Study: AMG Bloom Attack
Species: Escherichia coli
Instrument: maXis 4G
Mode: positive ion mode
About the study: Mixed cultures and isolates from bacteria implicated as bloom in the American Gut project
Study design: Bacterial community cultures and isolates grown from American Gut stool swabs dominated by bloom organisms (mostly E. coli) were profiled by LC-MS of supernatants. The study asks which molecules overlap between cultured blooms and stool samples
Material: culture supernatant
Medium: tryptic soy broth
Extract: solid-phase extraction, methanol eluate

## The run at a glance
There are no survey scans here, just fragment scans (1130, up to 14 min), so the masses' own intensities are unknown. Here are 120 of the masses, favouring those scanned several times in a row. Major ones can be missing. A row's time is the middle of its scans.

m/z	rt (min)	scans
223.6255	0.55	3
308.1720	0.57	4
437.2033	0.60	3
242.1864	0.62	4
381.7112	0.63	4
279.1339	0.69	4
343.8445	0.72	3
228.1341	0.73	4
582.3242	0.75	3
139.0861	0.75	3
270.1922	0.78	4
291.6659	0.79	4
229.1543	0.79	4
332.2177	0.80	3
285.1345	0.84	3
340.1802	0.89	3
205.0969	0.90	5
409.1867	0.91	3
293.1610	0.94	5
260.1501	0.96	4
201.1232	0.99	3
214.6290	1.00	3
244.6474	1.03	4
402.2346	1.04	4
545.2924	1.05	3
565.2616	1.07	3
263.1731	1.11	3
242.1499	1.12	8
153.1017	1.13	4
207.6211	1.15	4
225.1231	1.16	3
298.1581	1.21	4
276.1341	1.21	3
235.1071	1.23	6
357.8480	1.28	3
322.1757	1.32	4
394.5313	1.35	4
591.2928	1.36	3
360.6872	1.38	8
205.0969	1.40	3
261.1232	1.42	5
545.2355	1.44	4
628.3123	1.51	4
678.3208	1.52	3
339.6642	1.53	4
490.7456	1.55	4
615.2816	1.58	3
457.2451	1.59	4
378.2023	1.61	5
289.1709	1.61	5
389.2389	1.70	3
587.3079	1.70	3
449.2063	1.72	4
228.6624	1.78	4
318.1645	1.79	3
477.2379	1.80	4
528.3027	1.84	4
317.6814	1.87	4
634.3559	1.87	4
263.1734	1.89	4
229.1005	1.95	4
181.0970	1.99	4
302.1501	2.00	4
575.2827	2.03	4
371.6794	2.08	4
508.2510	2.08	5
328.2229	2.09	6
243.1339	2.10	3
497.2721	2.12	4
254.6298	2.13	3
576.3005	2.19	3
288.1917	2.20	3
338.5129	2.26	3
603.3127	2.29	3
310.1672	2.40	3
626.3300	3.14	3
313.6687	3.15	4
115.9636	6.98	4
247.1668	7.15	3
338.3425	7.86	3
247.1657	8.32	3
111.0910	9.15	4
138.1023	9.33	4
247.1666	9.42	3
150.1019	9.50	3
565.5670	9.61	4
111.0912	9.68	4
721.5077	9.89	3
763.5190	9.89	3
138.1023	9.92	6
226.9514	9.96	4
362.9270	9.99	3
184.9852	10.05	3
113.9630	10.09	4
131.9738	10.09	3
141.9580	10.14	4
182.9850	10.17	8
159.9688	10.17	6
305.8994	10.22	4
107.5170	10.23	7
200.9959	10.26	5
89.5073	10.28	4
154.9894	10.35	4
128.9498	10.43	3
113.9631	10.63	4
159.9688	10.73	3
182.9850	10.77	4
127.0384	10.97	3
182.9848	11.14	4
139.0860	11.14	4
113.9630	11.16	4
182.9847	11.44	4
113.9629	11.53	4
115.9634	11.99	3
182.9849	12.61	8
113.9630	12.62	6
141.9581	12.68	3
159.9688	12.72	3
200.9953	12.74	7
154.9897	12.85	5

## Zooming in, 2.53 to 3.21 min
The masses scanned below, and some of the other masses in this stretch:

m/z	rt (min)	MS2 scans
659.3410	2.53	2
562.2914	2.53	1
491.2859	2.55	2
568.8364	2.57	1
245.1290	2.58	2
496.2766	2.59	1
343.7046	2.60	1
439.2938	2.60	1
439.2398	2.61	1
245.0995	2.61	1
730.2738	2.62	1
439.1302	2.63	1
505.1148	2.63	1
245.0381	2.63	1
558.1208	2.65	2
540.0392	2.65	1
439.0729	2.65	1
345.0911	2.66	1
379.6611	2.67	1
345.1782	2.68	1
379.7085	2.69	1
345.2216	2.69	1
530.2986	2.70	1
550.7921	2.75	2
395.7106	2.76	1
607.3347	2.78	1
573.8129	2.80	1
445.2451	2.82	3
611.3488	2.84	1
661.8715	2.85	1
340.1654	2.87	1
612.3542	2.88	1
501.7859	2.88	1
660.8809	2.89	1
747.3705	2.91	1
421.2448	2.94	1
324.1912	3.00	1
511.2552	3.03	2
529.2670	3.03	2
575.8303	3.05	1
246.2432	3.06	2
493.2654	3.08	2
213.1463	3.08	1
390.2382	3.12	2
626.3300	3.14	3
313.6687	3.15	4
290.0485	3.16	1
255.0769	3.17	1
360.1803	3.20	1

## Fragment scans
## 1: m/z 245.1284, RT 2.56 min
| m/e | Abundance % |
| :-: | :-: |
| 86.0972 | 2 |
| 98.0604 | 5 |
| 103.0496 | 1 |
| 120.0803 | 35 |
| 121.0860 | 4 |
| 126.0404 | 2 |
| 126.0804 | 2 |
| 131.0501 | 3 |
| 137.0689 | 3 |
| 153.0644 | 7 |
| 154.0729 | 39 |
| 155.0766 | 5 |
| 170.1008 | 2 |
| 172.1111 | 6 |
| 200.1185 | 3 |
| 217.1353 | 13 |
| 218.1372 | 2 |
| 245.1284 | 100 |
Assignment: The ion is C14H17N2O2+.
Assigned peaks: 245.1284: C14H17N2O2+ precursor | 217.1353: C13H17N2O+ (CO lost) | 172.1111: C12H14N+ (C2H3NO2 lost) | 153.0644: C7H9N2O2+ (C7H8 lost) | 137.0689: C7H9N2O+ | 131.0501: C9H7O+ | 120.0803: C8H10N+ | 98.0604: C5H8NO+

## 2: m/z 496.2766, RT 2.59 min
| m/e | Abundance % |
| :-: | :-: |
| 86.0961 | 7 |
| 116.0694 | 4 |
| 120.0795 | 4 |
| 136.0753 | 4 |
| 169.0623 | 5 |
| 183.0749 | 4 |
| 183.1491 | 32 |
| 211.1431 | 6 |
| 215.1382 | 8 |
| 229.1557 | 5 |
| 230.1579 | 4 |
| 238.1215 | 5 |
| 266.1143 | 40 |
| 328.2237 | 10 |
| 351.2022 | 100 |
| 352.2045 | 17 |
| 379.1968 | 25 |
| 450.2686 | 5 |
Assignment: Ion C23H38N5O7+, likely [M+H]+ of C23H37N5O7; structure open.
Assigned peaks: 450.2686: C22H36N5O5+ (CH2O2 lost) | 379.1968: C18H27N4O5+ | 238.1215: C16H16NO+ | 229.1557: C11H21N2O3+ | 215.1382: C10H19N2O3+ | 211.1431: C11H19N2O2+ | 183.1491: C10H19N2O+ | 183.0749: C8H11N2O3+ | 136.0753: C8H10NO+ | 120.0795: C8H10N+ | 116.0694: C5H10NO2+ | 86.0961: C5H12N+
Ranked candidates for C23H37N5O7 [M+H]+: CCC(C)C(NC(=O)C1CCCN1C(=O)CNC(=O)C1CCC(=O)N1)C(=O)NC(C(=O)O)C(C)C (in silico) 0.15 | CC(C)CC(NC(=O)C1CCCN1C(=O)CNC(=O)C1CCC(=O)N1)C(=O)NC(C(=O)O)C(C)C (in silico) 0.04 | other 0.81

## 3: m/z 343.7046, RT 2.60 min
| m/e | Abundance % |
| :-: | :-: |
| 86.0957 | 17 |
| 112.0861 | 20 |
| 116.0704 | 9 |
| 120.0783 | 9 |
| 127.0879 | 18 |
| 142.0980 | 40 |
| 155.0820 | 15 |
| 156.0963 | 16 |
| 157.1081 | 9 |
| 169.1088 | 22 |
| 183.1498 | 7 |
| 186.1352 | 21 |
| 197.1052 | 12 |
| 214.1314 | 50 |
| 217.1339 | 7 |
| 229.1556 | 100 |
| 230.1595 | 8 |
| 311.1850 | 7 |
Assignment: By mass alone: 127.0879 C6H11N2O+, 116.0704 C5H10NO2+, 86.0957 C5H12N+. Possible markers: 86.0957 (leucine or isoleucine immonium).

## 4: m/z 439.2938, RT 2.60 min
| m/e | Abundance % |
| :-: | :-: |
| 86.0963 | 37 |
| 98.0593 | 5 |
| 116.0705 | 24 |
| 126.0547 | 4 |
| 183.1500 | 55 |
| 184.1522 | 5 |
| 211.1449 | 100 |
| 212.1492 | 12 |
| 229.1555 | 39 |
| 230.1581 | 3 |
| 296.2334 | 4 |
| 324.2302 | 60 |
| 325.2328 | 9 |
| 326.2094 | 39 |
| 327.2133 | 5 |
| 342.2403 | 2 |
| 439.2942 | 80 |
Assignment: Ion C22H39N4O5+, likely [M+H]+ of C22H38N4O5; structure open. Class: Polypeptides.
Assigned peaks: 439.2942: C22H39N4O5+ precursor | 229.1555: C11H21N2O3+ | 211.1449: C11H19N2O2+ | 183.1500: C10H19N2O+ | 126.0547: C6H8NO2+ | 116.0705: C5H10NO2+ | 98.0593: C5H8NO+ | 86.0963: C5H12N+
Ranked candidates for C22H38N4O5 [M+H]+: CC(C)CC(N)C(=O)N1CCCC1C(=O)NC(CC(C)C)C(=O)N1CCCC1C(=O)O (in silico) 0.07 | CCC(C)C(N)C(=O)N1CCCC1C(=O)NC(CC(C)C)C(=O)N1CCCC1C(=O)O (in silico) 0.04 | CCC(C)C(NC(=O)C1CCCN1C(=O)C(N)CC(C)C)C(=O)N1CCCC1C(=O)O (in silico) 0.03 | other 0.86

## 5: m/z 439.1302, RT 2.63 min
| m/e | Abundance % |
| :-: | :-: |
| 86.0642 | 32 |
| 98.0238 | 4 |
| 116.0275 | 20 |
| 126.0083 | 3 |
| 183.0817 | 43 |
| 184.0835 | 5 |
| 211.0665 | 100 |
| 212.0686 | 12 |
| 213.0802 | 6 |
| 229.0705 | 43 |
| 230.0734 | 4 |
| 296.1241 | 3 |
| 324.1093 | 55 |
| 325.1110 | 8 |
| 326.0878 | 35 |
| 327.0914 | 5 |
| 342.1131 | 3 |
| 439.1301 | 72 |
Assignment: Tentative formulas, best first: C21H24N2NaO5S+, score 0.24.

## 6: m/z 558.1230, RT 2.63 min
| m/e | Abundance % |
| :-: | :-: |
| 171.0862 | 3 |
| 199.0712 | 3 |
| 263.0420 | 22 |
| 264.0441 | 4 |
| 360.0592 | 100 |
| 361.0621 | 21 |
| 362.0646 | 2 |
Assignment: Tentative formulas, best first: C24H25NNaO13+, score 0.10.

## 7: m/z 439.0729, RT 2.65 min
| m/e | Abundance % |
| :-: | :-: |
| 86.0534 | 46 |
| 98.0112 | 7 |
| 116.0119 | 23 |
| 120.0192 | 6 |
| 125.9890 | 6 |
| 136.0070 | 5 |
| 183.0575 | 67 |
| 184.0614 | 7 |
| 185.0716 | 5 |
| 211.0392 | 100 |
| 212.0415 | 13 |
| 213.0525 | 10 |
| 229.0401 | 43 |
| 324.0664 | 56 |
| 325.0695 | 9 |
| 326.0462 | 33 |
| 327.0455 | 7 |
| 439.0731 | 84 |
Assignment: Tentative formulas, best first: C23H14F3N2O2S+, score 0.51. The first would be C23H13F3N2O2S as [M+H]+.

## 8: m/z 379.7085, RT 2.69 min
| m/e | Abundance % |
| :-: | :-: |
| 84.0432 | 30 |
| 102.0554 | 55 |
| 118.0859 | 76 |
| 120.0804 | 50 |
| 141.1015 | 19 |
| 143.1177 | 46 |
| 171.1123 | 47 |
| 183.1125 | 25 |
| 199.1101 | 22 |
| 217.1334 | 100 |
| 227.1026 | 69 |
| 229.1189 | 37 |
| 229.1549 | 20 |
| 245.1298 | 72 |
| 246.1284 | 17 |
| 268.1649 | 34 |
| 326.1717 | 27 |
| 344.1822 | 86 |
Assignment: By mass alone: 118.0859 C5H12NO2+, 102.0554 C4H8NO2+.

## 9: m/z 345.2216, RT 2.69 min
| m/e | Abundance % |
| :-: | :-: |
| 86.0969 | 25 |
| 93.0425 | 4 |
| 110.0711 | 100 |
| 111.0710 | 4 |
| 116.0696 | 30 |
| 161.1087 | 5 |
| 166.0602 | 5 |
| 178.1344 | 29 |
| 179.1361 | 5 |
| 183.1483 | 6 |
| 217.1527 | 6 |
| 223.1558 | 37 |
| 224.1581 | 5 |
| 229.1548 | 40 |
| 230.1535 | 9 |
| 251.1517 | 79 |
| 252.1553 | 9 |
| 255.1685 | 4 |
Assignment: Reads as magnesium adduct ion (MgC13H34N2O5Na+).

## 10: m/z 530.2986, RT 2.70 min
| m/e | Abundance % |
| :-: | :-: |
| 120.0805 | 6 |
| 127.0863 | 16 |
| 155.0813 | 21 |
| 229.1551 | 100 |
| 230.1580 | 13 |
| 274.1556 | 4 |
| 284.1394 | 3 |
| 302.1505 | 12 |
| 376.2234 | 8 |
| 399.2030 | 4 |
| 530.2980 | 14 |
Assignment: Ion C27H40N5O6+, likely [M+H]+ of C27H39N5O6; structure open.
Assigned peaks: 530.2980: C27H40N5O6+ precursor | 302.1505: C16H20N3O3+ | 229.1551: C11H21N2O3+ | 155.0813: C7H11N2O2+ | 127.0863: C6H11N2O+ | 120.0805: C8H10N+
Ranked candidates for C27H39N5O6 [M+H]+: CCC(C)C(NC(=O)C1CCCN1C(=O)C(Cc1ccccc1)NC(=O)C1CCCN1C(=O)CN)C(=O)O 0.49 | CC(C)CC(NC(=O)C1CCCN1C(=O)C(Cc1ccccc1)NC(=O)C1CCCN1C(=O)CN)C(=O)O 0.21 | other 0.30

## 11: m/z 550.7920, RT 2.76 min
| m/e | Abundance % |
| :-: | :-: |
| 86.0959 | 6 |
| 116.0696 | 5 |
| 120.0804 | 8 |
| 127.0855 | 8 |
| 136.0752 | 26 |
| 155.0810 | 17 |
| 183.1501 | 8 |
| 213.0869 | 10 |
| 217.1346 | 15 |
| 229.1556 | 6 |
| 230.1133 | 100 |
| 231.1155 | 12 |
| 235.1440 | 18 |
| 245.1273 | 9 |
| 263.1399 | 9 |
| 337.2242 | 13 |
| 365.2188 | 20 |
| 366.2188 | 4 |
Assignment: By mass alone: 116.0696 C5H10NO2+, 86.0959 C5H12N+.

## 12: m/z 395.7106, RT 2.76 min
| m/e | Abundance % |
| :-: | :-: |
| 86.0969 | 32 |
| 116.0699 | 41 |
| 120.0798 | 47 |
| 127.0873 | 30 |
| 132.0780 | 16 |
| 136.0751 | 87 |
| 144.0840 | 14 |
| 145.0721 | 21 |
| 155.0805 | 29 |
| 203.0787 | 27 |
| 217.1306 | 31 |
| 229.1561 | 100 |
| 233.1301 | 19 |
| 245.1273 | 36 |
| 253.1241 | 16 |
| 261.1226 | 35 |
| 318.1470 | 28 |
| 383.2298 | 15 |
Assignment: By mass alone: 116.0699 C5H10NO2+, 86.0969 C5H12N+. Possible markers: 86.0969 (leucine or isoleucine immonium).

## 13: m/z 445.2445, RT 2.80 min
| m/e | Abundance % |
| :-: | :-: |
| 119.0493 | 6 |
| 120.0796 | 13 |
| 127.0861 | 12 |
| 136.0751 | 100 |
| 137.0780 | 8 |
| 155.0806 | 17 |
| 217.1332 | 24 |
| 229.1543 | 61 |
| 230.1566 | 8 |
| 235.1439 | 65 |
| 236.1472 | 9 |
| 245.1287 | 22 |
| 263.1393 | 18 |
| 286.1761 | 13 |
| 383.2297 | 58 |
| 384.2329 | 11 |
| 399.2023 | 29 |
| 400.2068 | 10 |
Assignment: Mass differences fit C2H6O to 399.2023. Tentative formulas, best first: C23H33N4O5+, score 0.11.

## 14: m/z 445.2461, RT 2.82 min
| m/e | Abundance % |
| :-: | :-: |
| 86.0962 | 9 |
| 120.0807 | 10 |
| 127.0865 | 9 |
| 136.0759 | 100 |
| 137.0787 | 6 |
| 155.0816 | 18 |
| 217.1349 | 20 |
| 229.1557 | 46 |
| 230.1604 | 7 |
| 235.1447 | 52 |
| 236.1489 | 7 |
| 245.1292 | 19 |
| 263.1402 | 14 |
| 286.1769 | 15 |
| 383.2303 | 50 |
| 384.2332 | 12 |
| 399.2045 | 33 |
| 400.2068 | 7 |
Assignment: Mass differences fit C2H6O to 399.2045. By mass alone: 120.0807 C8H10N+, 86.0962 C5H12N+.

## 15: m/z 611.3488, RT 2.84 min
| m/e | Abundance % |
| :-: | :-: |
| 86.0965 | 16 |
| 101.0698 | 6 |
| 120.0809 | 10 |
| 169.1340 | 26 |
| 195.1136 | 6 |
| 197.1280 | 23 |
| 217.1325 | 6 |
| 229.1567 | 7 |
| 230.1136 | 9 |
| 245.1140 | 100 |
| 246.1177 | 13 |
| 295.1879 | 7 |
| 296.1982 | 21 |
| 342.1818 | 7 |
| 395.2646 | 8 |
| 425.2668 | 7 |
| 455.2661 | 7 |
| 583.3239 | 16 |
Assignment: By mass alone: 120.0809 C8H10N+, 101.0698 C4H9N2O+, 86.0965 C5H12N+. Possible markers: 86.0965 (leucine or isoleucine immonium).

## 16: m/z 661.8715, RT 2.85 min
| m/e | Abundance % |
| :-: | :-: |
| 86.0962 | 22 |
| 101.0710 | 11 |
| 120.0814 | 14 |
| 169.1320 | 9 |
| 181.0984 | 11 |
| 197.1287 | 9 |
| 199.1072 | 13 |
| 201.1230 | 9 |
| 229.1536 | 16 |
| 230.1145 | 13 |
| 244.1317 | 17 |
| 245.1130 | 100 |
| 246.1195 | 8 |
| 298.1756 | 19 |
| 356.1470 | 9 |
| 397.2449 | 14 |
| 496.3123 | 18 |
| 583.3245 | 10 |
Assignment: By mass alone: 101.0710 C4H9N2O+, 86.0962 C5H12N+. Possible markers: 86.0962 (leucine or isoleucine immonium).

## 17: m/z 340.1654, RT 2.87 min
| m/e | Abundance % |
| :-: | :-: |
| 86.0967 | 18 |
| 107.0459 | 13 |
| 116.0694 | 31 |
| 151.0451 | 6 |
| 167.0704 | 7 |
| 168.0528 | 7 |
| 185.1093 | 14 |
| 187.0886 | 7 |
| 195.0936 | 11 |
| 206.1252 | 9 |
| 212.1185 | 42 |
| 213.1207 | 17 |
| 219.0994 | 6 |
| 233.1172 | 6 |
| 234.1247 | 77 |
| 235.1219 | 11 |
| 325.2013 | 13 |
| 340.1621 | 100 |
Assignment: Ion C19H22N3O3+, likely [M+H]+ of C19H21N3O3; structure open. A better scan would help confirm this.
Assigned peaks: 340.1621: C19H22N3O3+ precursor | 235.1219: C16H15N2+ | 233.1172: C14H17O3+ | 212.1185: C13H14N3+ | 167.0704: C9H11O3+ | 116.0694: C5H10NO2+ | 107.0459: C2H7N2O3+ | 86.0967: C5H12N+

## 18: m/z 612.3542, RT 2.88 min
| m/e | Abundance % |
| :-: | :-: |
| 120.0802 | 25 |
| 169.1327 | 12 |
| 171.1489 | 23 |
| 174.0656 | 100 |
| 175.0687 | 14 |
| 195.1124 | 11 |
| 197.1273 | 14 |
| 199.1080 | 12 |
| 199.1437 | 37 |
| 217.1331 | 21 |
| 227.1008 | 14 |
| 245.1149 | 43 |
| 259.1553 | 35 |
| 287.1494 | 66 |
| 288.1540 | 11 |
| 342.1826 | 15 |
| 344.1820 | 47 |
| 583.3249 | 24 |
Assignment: Unassigned.

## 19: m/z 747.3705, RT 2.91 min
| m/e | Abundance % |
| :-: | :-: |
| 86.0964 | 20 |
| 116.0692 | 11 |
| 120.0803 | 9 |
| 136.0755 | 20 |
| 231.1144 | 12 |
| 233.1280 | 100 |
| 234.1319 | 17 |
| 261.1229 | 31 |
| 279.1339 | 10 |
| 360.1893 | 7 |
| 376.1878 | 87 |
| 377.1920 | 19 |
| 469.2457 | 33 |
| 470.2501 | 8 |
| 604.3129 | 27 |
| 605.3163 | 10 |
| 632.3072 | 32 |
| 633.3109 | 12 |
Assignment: Ion C39H51N6O9+, likely [M+H]+ of C39H50N6O9; structure open. Class: Polypeptides.
Assigned peaks: 632.3072: C34H42N5O7+ | 261.1229: C14H17N2O3+ | 233.1280: C13H17N2O2+ | 136.0755: C8H10NO+ | 120.0803: C8H10N+ | 86.0964: C5H12N+
Ranked candidates for C39H50N6O9 [M+H]+: CC(C)CC(NC(=O)C(Cc1ccccc1)NC(=O)C1CCC(=O)N1)C(=O)N1CCCC1C(=O)NC(Cc1ccc(O)cc1)C(=O)N1CCCC1C(=O)O (in silico) 0.18 | other 0.82

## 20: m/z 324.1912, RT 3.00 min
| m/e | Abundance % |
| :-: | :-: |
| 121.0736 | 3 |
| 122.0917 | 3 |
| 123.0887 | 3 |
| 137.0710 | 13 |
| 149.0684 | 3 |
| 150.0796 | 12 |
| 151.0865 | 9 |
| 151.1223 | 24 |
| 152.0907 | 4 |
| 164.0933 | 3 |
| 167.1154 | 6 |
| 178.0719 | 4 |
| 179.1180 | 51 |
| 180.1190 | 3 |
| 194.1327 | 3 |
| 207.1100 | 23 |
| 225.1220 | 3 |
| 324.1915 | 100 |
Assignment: Ion C16H26N3O4+, likely [M+H]+ of C16H25N3O4; structure open.
Assigned peaks: 324.1915: C16H26N3O4+ precursor | 225.1220: C11H17N2O3+ (C5H9NO lost) | 179.1180: C10H15N2O+ | 151.1223: C9H15N2+ | 151.0865: C8H11N2O+ | 137.0710: C7H9N2O+ | 122.0917: C3H12N3O2+

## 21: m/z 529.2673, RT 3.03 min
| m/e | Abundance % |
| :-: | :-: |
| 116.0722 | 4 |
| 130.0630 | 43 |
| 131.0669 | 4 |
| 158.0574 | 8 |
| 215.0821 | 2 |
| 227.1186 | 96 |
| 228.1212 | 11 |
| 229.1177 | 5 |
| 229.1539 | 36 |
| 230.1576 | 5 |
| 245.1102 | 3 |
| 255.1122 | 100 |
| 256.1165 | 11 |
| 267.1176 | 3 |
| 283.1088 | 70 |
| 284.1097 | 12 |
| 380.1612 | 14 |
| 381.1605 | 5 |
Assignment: Best ion formula, uncertain: C27H37N4O7+. Another ion of the same compound would help confirm this.
Assigned peaks: 381.1605: C25H21N2O2+ | 255.1122: C15H15N2O2+ | 229.1539: C11H21N2O3+ | 229.1177: C10H17N2O4+ | 227.1186: C14H15N2O+

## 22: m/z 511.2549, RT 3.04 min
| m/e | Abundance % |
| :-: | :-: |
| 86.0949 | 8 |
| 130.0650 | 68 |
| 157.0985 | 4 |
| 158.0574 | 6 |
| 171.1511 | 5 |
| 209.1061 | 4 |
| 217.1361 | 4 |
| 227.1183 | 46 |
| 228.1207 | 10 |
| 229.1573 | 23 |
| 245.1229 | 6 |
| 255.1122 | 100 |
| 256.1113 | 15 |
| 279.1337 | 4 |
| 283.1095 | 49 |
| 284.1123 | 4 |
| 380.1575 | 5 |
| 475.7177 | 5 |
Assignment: Ion C27H35N4O6+, likely [M+H]+ of C27H34N4O6; structure open.
Assigned peaks: 380.1575: C21H22N3O4+ | 283.1095: C16H15N2O3+ | 256.1113: C19H14N+ | 255.1122: C15H15N2O2+ | 245.1229: C9H17N4O4+ | 229.1573: C16H21O+ | 227.1183: C14H15N2O+ | 130.0650: C9H8N+ | 86.0949: C5H12N+

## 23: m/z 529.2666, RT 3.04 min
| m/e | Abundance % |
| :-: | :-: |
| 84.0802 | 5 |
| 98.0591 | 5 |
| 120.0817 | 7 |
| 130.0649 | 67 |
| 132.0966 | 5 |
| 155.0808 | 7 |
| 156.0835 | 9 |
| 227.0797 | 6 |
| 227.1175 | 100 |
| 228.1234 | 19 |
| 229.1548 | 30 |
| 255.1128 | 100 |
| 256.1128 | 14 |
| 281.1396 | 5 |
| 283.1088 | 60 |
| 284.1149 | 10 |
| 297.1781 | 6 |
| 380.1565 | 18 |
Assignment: The ion is C27H37N4O7+. Another ion of the same compound would help confirm this.
Assigned peaks: 255.1128: C15H15N2O2+ | 229.1548: C11H21N2O3+ | 227.1175: C14H15N2O+ | 227.0797: C13H11N2O2+ | 155.0808: C7H11N2O2+ | 130.0649: C9H8N+ | 120.0817: C8H10N+ | 98.0591: C5H8NO+ | 84.0802: C5H10N+

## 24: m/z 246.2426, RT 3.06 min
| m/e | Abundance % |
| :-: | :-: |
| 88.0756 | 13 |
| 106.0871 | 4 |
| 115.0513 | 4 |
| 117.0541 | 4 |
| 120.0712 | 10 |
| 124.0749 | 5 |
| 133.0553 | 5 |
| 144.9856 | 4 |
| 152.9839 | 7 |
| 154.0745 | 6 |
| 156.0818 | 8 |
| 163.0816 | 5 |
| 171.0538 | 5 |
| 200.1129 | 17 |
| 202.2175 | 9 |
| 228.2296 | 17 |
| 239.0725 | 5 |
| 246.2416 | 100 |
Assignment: Best ion formula, uncertain: C14H32NO2+.

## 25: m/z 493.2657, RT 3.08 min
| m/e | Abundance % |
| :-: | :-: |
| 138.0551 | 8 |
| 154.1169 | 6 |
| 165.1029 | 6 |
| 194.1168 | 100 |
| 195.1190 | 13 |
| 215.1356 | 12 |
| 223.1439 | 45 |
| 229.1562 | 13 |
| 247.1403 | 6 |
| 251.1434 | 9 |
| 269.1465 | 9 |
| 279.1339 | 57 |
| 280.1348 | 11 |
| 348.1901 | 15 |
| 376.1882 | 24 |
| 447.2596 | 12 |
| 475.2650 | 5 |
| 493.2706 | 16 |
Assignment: Ion C24H37N4O7+, likely [M+H]+ of C24H36N4O7; structure open.
Assigned peaks: 447.2596: C23H35N4O5+ (CH2O2 lost) | 348.1901: C18H26N3O4+ | 279.1339: C14H19N2O4+ | 251.1434: C18H19O+ | 247.1403: C9H19N4O4+ | 223.1439: C12H19N2O2+ | 194.1168: C11H16NO2+ | 165.1029: C9H13N2O+ | 138.0551: C7H8NO2+

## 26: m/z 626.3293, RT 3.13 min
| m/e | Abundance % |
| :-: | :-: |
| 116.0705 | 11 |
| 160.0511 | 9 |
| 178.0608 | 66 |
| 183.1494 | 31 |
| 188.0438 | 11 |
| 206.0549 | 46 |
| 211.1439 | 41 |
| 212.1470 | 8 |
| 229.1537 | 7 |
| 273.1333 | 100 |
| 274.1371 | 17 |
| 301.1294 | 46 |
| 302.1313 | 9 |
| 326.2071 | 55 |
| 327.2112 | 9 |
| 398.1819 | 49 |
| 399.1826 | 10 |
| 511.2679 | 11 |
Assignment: Ion C31H44N7O7+, likely [M+H]+ of C31H43N7O7; structure open. Class: Carboxylic acids and derivatives.
Assigned peaks: 398.1819: C20H24N5O4+ | 229.1537: C11H21N2O3+ | 211.1439: C11H19N2O2+ | 206.0549: C9H8N3O3+ | 183.1494: C10H19N2O+ | 178.0608: C8H8N3O2+ | 160.0511: C8H6N3O+ | 116.0705: C5H10NO2+

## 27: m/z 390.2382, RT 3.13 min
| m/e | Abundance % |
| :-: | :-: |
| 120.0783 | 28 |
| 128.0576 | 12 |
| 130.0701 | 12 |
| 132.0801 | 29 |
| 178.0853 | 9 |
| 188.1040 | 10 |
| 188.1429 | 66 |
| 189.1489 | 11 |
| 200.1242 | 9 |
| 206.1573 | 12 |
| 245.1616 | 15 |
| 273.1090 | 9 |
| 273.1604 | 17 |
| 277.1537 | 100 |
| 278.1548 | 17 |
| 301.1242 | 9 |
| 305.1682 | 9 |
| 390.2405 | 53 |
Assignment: Best ion formula, uncertain: C21H32N3O4+. A better scan would help confirm this.
Assigned peaks: 390.2405: C21H32N3O4+ precursor | 277.1537: C15H21N2O3+ | 273.1604: C16H21N2O2+ | 273.1090: C16H17O4+ | 188.1429: C13H18N+ | 178.0853: C10H12NO2+ | 132.0801: C9H10N+

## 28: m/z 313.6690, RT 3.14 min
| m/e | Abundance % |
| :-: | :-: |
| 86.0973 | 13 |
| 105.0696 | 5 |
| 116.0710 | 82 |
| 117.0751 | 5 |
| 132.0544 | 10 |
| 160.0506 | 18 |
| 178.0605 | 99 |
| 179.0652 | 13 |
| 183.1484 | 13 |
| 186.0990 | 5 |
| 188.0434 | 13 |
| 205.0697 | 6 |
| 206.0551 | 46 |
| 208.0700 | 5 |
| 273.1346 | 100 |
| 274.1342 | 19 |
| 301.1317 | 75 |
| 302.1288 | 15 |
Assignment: By mass alone: 86.0973 C5H12N+.

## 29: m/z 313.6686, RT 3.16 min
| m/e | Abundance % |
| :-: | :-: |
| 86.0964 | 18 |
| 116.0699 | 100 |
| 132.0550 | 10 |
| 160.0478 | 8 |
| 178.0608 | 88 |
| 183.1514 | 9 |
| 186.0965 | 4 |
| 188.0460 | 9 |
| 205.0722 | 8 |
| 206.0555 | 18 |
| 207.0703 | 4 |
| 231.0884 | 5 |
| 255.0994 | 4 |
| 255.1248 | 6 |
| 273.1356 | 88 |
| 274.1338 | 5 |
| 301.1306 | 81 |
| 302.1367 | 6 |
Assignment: By mass alone: 86.0964 C5H12N+. Possible markers: 86.0964 (leucine or isoleucine immonium).

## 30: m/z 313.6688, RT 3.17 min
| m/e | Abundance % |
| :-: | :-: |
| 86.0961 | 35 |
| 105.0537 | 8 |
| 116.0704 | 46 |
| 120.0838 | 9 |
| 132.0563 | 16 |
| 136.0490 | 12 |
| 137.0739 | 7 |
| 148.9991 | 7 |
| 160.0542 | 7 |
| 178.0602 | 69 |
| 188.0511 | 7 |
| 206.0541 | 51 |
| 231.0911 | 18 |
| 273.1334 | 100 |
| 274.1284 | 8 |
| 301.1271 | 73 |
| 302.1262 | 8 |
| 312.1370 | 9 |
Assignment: By mass alone: 105.0537 C4H9O3+, 86.0961 C5H12N+. Possible markers: 86.0961 (leucine or isoleucine immonium).

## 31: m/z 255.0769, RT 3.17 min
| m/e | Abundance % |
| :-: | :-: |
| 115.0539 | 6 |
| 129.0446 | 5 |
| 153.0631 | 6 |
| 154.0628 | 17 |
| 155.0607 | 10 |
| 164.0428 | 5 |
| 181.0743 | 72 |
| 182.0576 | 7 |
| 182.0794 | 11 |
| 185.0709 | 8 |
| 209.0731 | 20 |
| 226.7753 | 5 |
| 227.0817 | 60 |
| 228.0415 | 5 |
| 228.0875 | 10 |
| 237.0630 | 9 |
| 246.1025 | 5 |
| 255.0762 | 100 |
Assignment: Ion C14H11N2O3+, likely [M+H]+ of C14H10N2O3; structure open.
Assigned peaks: 255.0762: C14H11N2O3+ precursor | 237.0630: C14H9N2O2+ (H2O lost) | 227.0817: C13H11N2O2+ (CO lost) | 185.0709: C11H9N2O+ (C3H2O2 lost) | 181.0743: C12H9N2+ (C2H2O3 lost) | 155.0607: C10H7N2+ | 129.0446: C8H5N2+ | 115.0539: C9H7+
Ranked candidates for C14H10N2O3 [M+H]+: 9H-Pyrido(3,4-b)indole-3-carboxylic acid, 1-acetyl-, CC(=O)c1nc(C(=O)O)cc2c1[nH]c1ccccc12 0.15 | O=C(O)c1cc2c([nH]c3ccccc32)c(C=CO)n1 (in silico) 0.10 | other 0.75

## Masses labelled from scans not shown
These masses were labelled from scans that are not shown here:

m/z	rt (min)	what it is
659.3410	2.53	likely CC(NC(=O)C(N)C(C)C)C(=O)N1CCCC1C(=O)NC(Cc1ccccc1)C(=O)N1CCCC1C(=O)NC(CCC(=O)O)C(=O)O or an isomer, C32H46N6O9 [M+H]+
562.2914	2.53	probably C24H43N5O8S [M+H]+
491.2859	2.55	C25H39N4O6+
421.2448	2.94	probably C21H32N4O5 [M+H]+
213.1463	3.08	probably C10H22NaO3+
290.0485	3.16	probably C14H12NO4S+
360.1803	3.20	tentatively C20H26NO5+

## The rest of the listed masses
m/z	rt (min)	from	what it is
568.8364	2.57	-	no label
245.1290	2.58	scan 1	C14H17N2O2+
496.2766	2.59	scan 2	probably C23H37N5O7 [M+H]+
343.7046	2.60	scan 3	no label
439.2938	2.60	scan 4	probably C22H38N4O5 [M+H]+
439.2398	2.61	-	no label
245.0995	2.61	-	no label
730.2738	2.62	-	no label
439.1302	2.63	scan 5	no label
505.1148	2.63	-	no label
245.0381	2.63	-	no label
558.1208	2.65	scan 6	no label
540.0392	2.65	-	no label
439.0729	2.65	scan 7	no label
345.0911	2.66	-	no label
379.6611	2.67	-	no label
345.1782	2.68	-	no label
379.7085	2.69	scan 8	no label
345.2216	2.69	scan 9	probably a magnesium adduct ion
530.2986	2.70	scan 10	probably C27H39N5O6 [M+H]+
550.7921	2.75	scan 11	no label
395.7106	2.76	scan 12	no label
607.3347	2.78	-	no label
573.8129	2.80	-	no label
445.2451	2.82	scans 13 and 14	no label
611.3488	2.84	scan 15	no label
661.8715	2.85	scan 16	no label
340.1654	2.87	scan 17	probably C19H21N3O3 [M+H]+
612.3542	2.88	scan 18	no label
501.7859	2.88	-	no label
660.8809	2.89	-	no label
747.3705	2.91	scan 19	probably C39H50N6O9 [M+H]+
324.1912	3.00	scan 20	probably C16H25N3O4 [M+H]+
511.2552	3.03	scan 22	probably C27H34N4O6 [M+H]+
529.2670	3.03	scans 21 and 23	tentatively C27H37N4O7+
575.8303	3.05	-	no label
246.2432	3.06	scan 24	tentatively C14H32NO2+
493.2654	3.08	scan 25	probably C24H36N4O7 [M+H]+
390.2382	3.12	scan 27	tentatively C21H32N3O4+
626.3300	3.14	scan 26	probably C31H43N7O7 [M+H]+
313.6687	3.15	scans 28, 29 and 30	no label
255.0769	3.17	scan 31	probably C14H10N2O3 [M+H]+